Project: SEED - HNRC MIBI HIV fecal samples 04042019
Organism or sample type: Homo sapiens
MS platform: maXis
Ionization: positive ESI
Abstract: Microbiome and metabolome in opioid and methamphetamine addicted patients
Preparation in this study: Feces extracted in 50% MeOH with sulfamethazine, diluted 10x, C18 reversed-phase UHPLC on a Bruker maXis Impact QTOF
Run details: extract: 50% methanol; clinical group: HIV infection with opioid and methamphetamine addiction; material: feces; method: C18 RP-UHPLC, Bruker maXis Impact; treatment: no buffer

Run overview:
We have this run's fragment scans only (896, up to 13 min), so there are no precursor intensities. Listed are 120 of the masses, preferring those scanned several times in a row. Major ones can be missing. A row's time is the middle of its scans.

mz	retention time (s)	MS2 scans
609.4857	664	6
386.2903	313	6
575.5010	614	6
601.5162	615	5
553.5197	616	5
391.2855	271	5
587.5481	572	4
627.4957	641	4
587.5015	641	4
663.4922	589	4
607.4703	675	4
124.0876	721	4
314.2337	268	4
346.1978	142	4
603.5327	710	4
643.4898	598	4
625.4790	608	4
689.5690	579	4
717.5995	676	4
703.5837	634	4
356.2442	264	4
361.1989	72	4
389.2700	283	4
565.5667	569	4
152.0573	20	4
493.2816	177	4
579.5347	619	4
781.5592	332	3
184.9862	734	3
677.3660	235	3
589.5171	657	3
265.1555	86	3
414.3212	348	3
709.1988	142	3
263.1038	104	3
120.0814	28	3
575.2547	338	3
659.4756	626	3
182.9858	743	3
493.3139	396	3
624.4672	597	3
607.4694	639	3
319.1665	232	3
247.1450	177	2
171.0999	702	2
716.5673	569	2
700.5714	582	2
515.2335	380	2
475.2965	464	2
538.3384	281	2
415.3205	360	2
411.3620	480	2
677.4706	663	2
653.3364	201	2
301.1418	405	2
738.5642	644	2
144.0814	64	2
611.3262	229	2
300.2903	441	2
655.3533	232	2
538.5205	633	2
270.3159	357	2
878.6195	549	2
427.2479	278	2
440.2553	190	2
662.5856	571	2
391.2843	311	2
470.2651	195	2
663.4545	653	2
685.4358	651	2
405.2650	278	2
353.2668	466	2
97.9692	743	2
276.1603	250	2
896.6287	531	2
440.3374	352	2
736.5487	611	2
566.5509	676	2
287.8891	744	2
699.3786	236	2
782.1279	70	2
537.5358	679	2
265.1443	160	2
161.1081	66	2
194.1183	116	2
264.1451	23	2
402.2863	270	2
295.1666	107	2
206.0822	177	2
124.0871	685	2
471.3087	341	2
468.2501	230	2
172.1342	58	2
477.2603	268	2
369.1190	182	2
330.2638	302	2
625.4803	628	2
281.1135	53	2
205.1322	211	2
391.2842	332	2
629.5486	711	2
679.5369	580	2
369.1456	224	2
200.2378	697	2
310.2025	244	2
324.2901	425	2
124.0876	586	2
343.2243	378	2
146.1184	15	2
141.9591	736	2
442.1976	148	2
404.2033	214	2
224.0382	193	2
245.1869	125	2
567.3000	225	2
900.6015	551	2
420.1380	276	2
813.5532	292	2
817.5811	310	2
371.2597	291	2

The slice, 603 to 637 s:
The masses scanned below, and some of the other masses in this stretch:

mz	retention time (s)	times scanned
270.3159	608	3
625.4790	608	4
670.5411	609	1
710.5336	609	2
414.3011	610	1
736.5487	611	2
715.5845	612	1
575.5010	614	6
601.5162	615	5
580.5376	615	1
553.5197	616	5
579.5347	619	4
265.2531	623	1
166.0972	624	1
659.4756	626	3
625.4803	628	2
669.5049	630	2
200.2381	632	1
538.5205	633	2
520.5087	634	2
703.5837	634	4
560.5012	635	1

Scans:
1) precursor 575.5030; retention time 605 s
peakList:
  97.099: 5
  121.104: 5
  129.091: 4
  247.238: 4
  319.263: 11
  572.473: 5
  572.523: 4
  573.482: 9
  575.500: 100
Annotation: Ion formula probably C35H68NaO4+. Another ion of the same compound would help confirm this.

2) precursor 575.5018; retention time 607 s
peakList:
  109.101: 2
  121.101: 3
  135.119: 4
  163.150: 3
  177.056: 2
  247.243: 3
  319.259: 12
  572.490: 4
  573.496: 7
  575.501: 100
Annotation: Composition C35H68NaO4+; not identified further. Another ion of the same compound would help confirm this. Estimated probability 0.91.
Fragment ions: m/z 135.119 C10H15+ | m/z 163.150 C12H19+ | m/z 319.259 C19H36NaO2+

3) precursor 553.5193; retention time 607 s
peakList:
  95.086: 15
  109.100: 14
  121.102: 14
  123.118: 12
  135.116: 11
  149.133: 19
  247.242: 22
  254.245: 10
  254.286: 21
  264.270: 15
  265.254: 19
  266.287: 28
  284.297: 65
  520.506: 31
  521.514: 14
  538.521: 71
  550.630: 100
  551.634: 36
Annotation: Ion formula probably C35H69O4+. This scan alone may not settle the call. Some main peaks are unassigned, so the spectrum may be mixed.

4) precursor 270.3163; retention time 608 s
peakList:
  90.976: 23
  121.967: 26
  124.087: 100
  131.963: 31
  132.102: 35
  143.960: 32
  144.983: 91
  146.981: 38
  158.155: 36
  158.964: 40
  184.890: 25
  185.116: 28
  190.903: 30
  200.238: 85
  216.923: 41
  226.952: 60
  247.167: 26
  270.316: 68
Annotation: Composition C18H40N+; not identified further. This scan alone may not settle the call. Some main peaks are unassigned, so the spectrum may be mixed.

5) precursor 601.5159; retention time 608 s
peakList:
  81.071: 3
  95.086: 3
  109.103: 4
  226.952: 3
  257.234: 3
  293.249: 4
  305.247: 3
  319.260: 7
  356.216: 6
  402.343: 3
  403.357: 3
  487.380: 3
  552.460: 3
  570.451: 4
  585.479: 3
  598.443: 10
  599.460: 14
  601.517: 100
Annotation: Ion formula probably C37H70NaO4+. This scan alone may not settle the call.

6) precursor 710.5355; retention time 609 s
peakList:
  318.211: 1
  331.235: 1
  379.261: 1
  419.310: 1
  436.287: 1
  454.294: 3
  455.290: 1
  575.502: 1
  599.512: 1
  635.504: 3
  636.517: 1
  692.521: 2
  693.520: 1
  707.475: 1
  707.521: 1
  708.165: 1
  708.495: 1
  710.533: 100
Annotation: Ion C44H72NO6+, likely [M+H]+ of C44H71NO6; structure open. This scan alone may not settle the call. Estimated probability 0.75.
Fragment ions: m/z 318.211 C19H28NO3+ | m/z 436.287 C28H38NO3+ | m/z 454.294 C28H40NO4+ | m/z 575.502 C37H67O4+ | m/z 599.512 C39H67O4+ | m/z 635.504 C42H67O4+ loss of C2H5NO2 | m/z 692.521 C44H70NO5+ loss of H2O | m/z 710.533 C44H72NO6+ (precursor)
Ranked candidates for C44H71NO6 [M+H]+: 0.38 CCC=CCC=CCC=CCCCCCCCC(=O)OC1CCC2(C)C(CCC3C2CC(O)C2(C)C(C(C)CCC(=O)NCC(=O)O)CCC32)C1 | 0.62 something else

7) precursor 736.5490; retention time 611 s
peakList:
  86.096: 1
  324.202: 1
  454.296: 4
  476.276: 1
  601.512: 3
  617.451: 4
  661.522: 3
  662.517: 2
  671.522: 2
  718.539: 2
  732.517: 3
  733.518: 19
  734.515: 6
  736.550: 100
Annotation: Ion C44H75NNaO6+, likely [M+Na]+ of C44H75NO6; structure open.

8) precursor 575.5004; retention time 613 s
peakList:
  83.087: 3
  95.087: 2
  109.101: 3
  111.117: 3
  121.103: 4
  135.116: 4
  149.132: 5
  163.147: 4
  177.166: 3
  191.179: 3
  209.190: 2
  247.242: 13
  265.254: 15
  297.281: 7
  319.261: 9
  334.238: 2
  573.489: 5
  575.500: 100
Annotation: Low-mass fragments fit 121.103 C9H13+, 111.117 C8H15+, 95.087 C7H11+, 83.087 C6H11+. Formula candidates: C32H67N2O6+, score 0.12. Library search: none.

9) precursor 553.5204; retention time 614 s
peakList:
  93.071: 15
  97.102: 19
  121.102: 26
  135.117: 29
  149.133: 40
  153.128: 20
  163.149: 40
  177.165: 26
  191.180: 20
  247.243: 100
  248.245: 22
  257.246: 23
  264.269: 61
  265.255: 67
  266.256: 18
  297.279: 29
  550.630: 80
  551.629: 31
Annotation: Composition C35H69O4+; not identified further. Estimated probability 0.92. Class: Fatty Acyls.
Fragment ions: m/z 93.071 C7H9+ | m/z 97.102 C7H13+ | m/z 121.102 C9H13+ | m/z 135.117 C10H15+ | m/z 149.133 C11H17+ | m/z 153.128 C10H17O+ | m/z 163.149 C12H19+ | m/z 177.165 C13H21+ | m/z 191.180 C14H23+ | m/z 247.243 C18H31+ | m/z 257.246 C16H33O2+ | m/z 265.255 C18H33O+ | m/z 297.279 C19H37O2+

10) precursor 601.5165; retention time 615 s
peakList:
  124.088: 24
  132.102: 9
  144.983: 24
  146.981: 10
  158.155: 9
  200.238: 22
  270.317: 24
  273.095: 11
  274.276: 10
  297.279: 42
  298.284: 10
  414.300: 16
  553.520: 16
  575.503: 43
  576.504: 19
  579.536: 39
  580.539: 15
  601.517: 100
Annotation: Ion formula probably C37H70NaO4+. This scan alone may not settle the call.

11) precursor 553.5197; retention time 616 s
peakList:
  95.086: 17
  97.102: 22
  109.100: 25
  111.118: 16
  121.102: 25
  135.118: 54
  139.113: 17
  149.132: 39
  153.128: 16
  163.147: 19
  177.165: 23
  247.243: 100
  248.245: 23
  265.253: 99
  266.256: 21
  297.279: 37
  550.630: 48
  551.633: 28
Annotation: Composition C35H69O4+; not identified further. Estimated probability 0.99. Class: Fatty Acyls.
Fragment ions: m/z 95.086 C7H11+ | m/z 97.102 C7H13+ | m/z 109.100 C8H13+ | m/z 111.118 C8H15+ | m/z 121.102 C9H13+ | m/z 135.118 C10H15+ | m/z 139.113 C9H15O+ | m/z 149.132 C11H17+ | m/z 153.128 C10H17O+ | m/z 177.165 C13H21+ | m/z 247.243 C18H31+ | m/z 265.253 C18H33O+ | m/z 297.279 C19H37O2+

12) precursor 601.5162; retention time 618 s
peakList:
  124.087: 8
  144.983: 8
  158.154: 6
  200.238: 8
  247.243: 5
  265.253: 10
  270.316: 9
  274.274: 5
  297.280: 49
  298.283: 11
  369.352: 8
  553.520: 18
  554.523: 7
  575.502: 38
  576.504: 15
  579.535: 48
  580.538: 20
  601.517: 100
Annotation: Ion formula probably C39H69O4+. This scan alone may not settle the call.

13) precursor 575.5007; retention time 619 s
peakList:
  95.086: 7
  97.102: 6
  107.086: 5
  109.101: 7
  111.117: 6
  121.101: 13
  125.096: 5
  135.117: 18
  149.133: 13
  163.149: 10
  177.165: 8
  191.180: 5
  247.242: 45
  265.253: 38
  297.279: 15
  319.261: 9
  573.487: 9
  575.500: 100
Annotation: [M+Na]+ of C35H68O4; a weak lead is methyl 13-hexadecanoyloxyoctadecanoate, CCCCCCCCCCCCCCCC(=O)OC(CCCCC)CCCCCCCCCCCC(=O)OC or something close to it. Estimated probability 0.52. Class: Fatty Acyls. Another ion of the same compound would help confirm this.
Fragment ions: m/z 95.086 C7H11+ | m/z 97.102 C7H13+ | m/z 107.086 C8H11+ | m/z 109.101 C8H13+ | m/z 111.117 C8H15+ | m/z 121.101 C9H13+ | m/z 125.096 C8H13O+ | m/z 135.117 C10H15+ | m/z 149.133 C11H17+ | m/z 163.149 C12H19+ | m/z 177.165 C13H21+ | m/z 297.279 C19H37O2+ | m/z 319.261 C19H36NaO2+ | m/z 575.500 C35H68NaO4+ (precursor)

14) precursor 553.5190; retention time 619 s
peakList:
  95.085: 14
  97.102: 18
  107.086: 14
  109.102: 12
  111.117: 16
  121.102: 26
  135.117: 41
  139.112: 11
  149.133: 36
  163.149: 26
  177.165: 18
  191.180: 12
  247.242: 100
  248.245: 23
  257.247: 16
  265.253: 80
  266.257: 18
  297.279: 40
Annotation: Appears at about the same time as scan 13, and the two masses fit one molecule, C35H68O4, as [M+Na]+ there and [M+H]+ here. The ion is then C35H69O4+.
Fragment ions: m/z 95.085 C7H11+ | m/z 97.102 C7H13+ | m/z 107.086 C8H11+ | m/z 109.102 C8H13+ | m/z 111.117 C8H15+ | m/z 121.102 C9H13+ | m/z 135.117 C10H15+ | m/z 139.112 C9H15O+ | m/z 149.133 C11H17+ | m/z 163.149 C12H19+ | m/z 177.165 C13H21+ | m/z 191.180 C14H23+ | m/z 247.242 C18H31+ | m/z 257.247 C16H33O2+ | m/z 265.253 C18H33O+ | m/z 297.279 C19H37O2+

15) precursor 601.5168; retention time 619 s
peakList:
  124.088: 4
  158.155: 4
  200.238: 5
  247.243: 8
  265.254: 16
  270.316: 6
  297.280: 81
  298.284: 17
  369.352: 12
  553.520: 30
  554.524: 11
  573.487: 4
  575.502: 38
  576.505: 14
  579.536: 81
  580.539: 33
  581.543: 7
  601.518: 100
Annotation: Ion formula probably C39H69O4+. This scan alone may not settle the call.

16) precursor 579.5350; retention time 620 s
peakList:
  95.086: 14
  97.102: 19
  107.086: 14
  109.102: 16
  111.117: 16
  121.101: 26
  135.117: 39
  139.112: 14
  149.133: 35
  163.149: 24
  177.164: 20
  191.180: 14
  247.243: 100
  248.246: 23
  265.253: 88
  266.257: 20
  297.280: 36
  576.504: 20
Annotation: Ion formula probably C37H71O4+. Estimated probability 0.61.
Fragment ions: m/z 95.086 C7H11+ | m/z 97.102 C7H13+ | m/z 107.086 C8H11+ | m/z 109.102 C8H13+ | m/z 111.117 C8H15+ | m/z 121.101 C9H13+ | m/z 135.117 C10H15+ | m/z 139.112 C9H15O+ | m/z 149.133 C11H17+ | m/z 163.149 C12H19+ | m/z 177.164 C13H21+ | m/z 191.180 C14H23+ | m/z 247.243 C18H31+ | m/z 265.253 C18H33O+ | m/z 297.280 C19H37O2+

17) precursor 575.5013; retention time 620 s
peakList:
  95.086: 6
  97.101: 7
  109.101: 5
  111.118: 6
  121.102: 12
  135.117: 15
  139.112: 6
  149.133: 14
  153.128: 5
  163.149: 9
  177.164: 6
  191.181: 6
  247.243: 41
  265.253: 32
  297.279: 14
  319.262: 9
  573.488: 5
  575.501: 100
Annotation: [M+Na]+ of C35H68O4; a weak lead is methyl 13-hexadecanoyloxyoctadecanoate, CCCCCCCCCCCCCCCC(=O)OC(CCCCC)CCCCCCCCCCCC(=O)OC or something close to it. Estimated probability 0.52. Class: Fatty Acyls. Another ion of the same compound would help confirm this.
Fragment ions: m/z 95.086 C7H11+ | m/z 97.101 C7H13+ | m/z 109.101 C8H13+ | m/z 111.118 C8H15+ | m/z 121.102 C9H13+ | m/z 135.117 C10H15+ | m/z 139.112 C9H15O+ | m/z 149.133 C11H17+ | m/z 153.128 C10H17O+ | m/z 163.149 C12H19+ | m/z 177.164 C13H21+ | m/z 191.181 C14H23+ | m/z 297.279 C19H37O2+ | m/z 319.262 C19H36NaO2+ | m/z 575.501 C35H68NaO4+ (precursor)

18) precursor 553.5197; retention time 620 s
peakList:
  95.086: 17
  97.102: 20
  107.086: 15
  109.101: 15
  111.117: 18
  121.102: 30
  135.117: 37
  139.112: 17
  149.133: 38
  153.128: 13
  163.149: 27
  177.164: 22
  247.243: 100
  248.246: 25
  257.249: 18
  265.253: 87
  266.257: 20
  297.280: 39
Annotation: Comes out with scan 13, and the two masses fit one molecule, C35H68O4, as [M+Na]+ there and [M+H]+ here. So this ion is probably C35H69O4+.
Fragment ions: m/z 95.086 C7H11+ | m/z 97.102 C7H13+ | m/z 107.086 C8H11+ | m/z 109.101 C8H13+ | m/z 111.117 C8H15+ | m/z 121.102 C9H13+ | m/z 135.117 C10H15+ | m/z 139.112 C9H15O+ | m/z 149.133 C11H17+ | m/z 153.128 C10H17O+ | m/z 163.149 C12H19+ | m/z 177.164 C13H21+ | m/z 247.243 C18H31+ | m/z 257.249 C16H33O2+ | m/z 265.253 C18H33O+ | m/z 297.280 C19H37O2+

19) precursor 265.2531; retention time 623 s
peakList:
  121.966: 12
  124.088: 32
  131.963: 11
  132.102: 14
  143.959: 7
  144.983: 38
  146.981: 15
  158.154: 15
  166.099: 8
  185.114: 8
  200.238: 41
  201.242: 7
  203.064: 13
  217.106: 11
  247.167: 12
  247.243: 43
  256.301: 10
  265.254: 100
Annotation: Neutral losses: H2O to 247.243. No confident formula. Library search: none.

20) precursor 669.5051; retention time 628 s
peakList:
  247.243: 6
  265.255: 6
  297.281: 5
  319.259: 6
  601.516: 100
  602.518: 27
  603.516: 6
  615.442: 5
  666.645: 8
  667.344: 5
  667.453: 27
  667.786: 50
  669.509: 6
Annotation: Reads as inorganic or metal-containing ion. Estimated probability 0.80.

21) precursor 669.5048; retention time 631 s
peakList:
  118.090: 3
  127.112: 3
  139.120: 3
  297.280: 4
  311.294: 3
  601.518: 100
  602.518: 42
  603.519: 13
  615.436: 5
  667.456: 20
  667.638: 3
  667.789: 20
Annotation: Reads as inorganic or metal-containing ion. Estimated probability 0.80.

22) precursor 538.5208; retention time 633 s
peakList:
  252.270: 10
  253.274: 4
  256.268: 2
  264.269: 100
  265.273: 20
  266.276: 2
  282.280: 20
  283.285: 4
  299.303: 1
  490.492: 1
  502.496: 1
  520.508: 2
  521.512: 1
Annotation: The fragments point to ceramide: Cer 18:1;O2/16:0, C34H67NO3, [M+H]+. Double-bond positions are not determined.
Fragment ions: m/z 252.270 C17H34N+ | m/z 264.269 C18H34N+ | m/z 282.280 C18H36NO+

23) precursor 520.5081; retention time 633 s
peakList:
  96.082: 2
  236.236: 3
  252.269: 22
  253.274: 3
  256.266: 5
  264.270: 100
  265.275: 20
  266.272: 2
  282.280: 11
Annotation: Elutes with scan 22, and together they fit one molecule, C34H67NO3, as [M+H]+ there and [M+H-H2O]+ here. The ion is then C34H66NO2+.
Fragment ions: m/z 252.269 C17H34N+ | m/z 256.266 C16H34NO+ | m/z 264.270 C18H34N+ | m/z 282.280 C18H36NO+

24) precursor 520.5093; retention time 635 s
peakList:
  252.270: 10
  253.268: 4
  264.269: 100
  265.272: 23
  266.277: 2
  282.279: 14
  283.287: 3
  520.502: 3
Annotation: Elutes with scan 22, and together they fit one molecule, C34H67NO3, as [M+H]+ there and [M+H-H2O]+ here. The ion is then C34H66NO2+.
Fragment ions: m/z 252.270 C17H34N+ | m/z 264.269 C18H34N+ | m/z 282.279 C18H36NO+

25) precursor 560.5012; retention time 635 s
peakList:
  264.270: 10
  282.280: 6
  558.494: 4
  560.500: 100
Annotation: Comes out with scan 22, and the two masses fit one molecule, C34H67NO3, as [M+H]+ there and [M+Na]+ here. Probably Cer 34:1;O2, C34H67NO3, as [M+Na]+. Another ion of the same compound would help confirm this. Estimated probability 0.73.
Fragment ions: m/z 282.280 C18H36NO+ | m/z 560.500 C34H67NNaO3+ (precursor)

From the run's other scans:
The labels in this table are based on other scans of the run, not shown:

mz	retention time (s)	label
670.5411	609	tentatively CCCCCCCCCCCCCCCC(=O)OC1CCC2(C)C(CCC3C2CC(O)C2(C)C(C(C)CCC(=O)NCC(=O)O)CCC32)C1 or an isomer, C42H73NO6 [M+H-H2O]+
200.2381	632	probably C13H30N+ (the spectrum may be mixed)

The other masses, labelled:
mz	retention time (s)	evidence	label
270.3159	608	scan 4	probably C18H40N+ (the spectrum may be mixed)
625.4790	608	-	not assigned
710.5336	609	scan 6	probably C44H71NO6 [M+H]+
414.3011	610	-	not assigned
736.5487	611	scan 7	probably C44H75NO6 [M+Na]+
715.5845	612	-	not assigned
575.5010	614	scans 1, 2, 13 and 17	tentatively methyl 13-hexadecanoyloxyoctadecanoate or an isomer, C35H68O4 [M+Na]+
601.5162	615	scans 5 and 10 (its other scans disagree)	tentatively C37H70NaO4+
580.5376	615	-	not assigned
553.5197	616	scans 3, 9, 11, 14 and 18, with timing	probably [M+H]+ of the molecule that gives 575.5010 (tentatively methyl 13-hexadecanoyloxyoctadecanoate or an isomer)
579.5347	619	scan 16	tentatively C37H71O4+
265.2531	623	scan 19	not assigned
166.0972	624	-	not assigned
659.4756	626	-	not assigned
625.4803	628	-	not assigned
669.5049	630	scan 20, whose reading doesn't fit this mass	not assigned
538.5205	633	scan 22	Cer 18:1;O2/16:0, C34H67NO3 [M+H]+
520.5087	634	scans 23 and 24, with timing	probably [M+H-H2O]+ of the molecule that gives 538.5205 (Cer 18:1;O2/16:0)
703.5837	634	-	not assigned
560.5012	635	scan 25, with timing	probably [M+Na]+ of the molecule that gives 538.5205 (Cer 18:1;O2/16:0)

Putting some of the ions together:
- At 614 s, 2 masses probably come from one molecule, tentatively methyl 13-hexadecanoyloxyoctadecanoate or an isomer (C35H68O4): 575.5010 [M+Na]+ and 553.5197 [M+H]+.
- At 633 s, 3 masses probably come from one molecule, Cer 18:1;O2/16:0 (C34H67NO3): 538.5205 [M+H]+, 560.5012 [M+Na]+ and 520.5087 [M+H-H2O]+.